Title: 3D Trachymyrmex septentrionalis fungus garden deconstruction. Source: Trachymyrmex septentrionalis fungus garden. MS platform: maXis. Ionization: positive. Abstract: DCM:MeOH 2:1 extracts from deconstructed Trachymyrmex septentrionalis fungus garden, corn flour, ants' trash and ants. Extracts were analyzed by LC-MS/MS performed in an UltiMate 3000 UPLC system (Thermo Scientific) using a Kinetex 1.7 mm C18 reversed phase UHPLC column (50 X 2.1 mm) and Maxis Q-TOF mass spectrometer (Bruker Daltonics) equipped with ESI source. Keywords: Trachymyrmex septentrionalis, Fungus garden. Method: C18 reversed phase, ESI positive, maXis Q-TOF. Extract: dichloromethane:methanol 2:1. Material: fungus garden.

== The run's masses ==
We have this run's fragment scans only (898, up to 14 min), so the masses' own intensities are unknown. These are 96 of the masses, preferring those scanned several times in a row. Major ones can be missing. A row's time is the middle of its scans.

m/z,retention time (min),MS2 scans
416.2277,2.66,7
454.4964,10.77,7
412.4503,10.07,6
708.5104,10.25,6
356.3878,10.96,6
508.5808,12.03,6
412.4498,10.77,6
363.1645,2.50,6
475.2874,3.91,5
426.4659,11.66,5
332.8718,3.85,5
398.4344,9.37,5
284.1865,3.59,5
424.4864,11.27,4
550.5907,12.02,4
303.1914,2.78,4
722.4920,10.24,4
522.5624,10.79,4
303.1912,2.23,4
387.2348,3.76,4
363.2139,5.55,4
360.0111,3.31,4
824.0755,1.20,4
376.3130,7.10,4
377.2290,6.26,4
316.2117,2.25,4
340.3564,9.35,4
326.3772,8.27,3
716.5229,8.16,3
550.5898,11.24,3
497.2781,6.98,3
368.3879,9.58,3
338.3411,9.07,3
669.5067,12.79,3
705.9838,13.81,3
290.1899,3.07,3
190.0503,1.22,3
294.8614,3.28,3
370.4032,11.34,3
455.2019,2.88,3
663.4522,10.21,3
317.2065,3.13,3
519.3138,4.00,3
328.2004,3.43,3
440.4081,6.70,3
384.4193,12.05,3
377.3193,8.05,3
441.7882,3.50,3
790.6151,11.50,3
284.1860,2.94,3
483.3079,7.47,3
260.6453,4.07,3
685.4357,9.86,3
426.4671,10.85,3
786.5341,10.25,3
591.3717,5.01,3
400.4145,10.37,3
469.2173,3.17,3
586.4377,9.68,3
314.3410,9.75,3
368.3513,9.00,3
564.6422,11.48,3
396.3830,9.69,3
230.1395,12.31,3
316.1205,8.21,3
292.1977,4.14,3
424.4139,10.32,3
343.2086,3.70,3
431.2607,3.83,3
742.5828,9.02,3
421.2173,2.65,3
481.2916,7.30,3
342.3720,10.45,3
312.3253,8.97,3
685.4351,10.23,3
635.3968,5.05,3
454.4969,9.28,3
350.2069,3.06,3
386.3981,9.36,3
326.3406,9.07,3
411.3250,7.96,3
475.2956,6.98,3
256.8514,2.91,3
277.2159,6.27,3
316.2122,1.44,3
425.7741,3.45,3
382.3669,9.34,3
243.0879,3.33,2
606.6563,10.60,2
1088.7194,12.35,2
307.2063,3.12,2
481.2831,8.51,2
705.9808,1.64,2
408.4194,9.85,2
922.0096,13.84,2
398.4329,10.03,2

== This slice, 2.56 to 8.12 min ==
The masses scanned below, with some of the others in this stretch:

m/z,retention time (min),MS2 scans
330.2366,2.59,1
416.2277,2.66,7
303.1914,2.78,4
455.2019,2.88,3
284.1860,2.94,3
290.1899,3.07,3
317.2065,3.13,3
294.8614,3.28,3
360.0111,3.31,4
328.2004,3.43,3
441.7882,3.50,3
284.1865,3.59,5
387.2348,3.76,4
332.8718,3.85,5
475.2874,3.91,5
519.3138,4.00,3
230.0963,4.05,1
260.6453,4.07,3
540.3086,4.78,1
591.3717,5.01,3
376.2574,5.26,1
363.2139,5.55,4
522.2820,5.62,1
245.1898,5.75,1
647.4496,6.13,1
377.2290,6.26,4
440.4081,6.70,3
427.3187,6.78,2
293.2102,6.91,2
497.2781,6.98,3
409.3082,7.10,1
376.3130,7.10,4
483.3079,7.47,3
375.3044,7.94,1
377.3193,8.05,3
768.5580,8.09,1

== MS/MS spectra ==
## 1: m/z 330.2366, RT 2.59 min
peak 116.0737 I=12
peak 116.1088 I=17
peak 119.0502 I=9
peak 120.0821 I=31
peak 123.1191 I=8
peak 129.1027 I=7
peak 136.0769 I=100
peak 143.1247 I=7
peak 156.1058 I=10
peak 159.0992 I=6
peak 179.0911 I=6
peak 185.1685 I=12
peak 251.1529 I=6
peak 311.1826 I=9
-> Fragments with one fitting formula: 120.0821 C8H10N+. Formula: undetermined. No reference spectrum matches.

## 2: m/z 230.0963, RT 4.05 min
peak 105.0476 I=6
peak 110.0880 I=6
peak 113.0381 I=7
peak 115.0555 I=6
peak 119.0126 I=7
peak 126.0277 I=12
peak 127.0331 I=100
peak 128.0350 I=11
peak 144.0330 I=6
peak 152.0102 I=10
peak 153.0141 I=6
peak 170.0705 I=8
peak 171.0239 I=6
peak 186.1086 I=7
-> Composition C9H16N3O2S+; not identified further.
Peaks: 105.0476 = C3H9N2S+; 127.0331 = C5H7N2S+; 171.0239 = C6H7N2O2S+ (loss of C3H9N)

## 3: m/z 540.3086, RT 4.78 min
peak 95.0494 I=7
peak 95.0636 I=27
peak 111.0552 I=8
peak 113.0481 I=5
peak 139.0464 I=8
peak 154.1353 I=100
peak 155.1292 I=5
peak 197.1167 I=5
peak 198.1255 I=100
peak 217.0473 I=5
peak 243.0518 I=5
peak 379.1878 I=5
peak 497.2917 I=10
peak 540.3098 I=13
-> Fragments with one fitting formula: 155.1292 C7H15N4+, 111.0552 C5H7N2O+. Formula: undetermined. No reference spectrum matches.

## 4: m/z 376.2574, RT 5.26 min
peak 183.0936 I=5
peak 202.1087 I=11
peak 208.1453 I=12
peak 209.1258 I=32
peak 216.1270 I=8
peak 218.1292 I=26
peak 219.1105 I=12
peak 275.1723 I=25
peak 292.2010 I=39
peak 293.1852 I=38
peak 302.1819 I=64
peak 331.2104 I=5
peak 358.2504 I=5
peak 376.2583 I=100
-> Composition C21H34N3O3+; not identified further. A better scan would help confirm this.

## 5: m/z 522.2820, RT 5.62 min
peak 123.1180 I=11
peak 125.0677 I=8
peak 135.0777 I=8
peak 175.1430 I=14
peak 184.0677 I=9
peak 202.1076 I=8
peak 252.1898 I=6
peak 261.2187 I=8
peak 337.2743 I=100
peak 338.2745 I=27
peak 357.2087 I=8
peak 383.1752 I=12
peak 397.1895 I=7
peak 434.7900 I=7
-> Composition C24H45NO9P+; not identified further. Class: Glycerophospholipids.
Peaks: 123.1180 = C9H15+; 202.1076 = C9H16NO4+; 337.2743 = C21H37O3+; 357.2087 = C22H29O4+

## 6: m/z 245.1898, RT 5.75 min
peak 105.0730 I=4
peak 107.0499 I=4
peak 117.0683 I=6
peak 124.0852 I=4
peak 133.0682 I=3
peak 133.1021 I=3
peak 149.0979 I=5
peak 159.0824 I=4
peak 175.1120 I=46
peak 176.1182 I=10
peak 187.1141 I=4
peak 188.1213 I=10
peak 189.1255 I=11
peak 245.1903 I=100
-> C17H25O+; most likely C17H24O as [M+H]+. No structure assigned.
Peaks: 107.0499 = C7H7O+; 133.1021 = C10H13+; 175.1120 = C12H15O+ (loss of C5H10); 188.1213 = C13H16O+•; 245.1903 = precursor

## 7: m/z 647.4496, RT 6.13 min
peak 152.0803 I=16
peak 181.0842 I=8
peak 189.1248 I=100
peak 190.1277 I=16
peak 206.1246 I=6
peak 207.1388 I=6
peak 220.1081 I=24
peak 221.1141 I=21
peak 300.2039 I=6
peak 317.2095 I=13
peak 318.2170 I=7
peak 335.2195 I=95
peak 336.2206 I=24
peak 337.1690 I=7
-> Composition C36H64NaO8+; not identified further. Class: Fatty Acyls.
Peaks: 181.0842 = C8H14NaO3+; 189.1248 = C11H18NaO+; 207.1388 = C13H19O2+; 221.1141 = C11H18NaO3+; 317.2095 = C18H30NaO3+; 335.2195 = C18H32NaO4+

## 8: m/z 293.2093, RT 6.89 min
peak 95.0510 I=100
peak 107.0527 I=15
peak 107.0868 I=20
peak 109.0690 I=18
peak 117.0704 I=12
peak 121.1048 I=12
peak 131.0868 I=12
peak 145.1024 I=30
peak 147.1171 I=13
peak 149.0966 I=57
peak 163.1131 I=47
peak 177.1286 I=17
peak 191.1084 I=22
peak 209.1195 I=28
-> Composition C18H29O3+; not identified further.
Peaks: 107.0868 = C8H11+; 117.0704 = C9H9+; 131.0868 = C10H11+; 145.1024 = C11H13+; 147.1171 = C11H15+; 149.0966 = C10H13O+; 163.1131 = C11H15O+; 177.1286 = C12H17O+; 191.1084 = C12H15O2+

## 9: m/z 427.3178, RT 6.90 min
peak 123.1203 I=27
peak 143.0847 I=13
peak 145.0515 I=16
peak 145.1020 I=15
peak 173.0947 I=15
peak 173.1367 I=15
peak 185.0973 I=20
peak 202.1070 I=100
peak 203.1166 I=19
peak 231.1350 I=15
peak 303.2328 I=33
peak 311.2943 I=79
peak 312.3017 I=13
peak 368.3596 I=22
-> Tentative composition C28H43O3+. A better scan would help confirm this. Much of the strong signal is not assigned to this ion.

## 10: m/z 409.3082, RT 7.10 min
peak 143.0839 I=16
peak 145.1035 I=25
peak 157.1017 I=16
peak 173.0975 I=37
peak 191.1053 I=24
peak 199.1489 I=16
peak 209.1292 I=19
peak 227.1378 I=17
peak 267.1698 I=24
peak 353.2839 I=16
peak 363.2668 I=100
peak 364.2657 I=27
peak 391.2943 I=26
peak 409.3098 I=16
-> Mass differences fit C2H6O to 363.2668. Fragments with one fitting formula: 157.1017 C12H13+. Tentative formulas, best first: C23H41N2O4+, score 0.14. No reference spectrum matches.

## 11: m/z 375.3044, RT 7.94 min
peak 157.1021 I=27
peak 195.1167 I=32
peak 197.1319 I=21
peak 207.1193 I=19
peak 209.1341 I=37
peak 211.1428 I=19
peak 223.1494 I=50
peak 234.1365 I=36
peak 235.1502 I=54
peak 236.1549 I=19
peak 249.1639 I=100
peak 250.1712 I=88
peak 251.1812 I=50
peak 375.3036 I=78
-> Composition C28H39+; not identified further.
Peaks: 157.1021 = C12H13+; 195.1167 = C15H15+; 197.1319 = C15H17+; 209.1341 = C16H17+; 223.1494 = C17H19+; 235.1502 = C18H19+; 249.1639 = C19H21+; 250.1712 = C19H22+•; 251.1812 = C19H23+; 375.3036 = precursor

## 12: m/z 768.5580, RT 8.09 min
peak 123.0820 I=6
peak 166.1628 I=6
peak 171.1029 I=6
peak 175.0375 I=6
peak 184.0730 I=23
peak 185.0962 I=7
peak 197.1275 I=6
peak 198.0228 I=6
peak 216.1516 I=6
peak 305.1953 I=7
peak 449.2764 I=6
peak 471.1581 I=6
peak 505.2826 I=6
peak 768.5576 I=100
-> Fragments with one fitting formula: 171.1029 C9H15O3+. Formula: undetermined. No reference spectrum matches.

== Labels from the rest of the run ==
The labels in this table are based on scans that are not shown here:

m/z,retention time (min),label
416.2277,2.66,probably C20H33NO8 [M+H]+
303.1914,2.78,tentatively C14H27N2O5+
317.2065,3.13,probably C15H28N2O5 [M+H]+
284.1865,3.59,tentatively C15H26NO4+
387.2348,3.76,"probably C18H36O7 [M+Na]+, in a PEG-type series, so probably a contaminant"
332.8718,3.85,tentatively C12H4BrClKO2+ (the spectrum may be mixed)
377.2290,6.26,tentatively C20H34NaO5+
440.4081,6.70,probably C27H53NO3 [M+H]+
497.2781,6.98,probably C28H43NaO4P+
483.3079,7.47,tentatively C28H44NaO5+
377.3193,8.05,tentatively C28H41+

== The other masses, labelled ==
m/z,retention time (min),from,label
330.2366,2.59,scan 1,no label
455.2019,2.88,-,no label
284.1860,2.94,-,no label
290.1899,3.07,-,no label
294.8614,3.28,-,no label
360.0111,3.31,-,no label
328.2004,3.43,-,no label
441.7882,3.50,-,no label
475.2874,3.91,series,"likely an ethoxylated polymer, one of a series with steps of C2H4O"
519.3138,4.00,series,"likely an ethoxylated polymer, one of a series with steps of C2H4O"
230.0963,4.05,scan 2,C9H16N3O2S+
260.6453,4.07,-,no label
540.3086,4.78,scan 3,no label
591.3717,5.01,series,"likely an ethoxylated polymer, one of a series with steps of C2H4O"
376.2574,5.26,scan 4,probably C21H34N3O3+
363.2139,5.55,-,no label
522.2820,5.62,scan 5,C24H45NO9P+
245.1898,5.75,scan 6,probably C17H24O [M+H]+
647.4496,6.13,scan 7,C36H64NaO8+
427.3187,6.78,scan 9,tentatively C28H43O3+ (the spectrum may be mixed)
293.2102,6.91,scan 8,C18H29O3+
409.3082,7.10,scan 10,no label
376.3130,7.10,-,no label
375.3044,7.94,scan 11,C28H39+
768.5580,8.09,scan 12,no label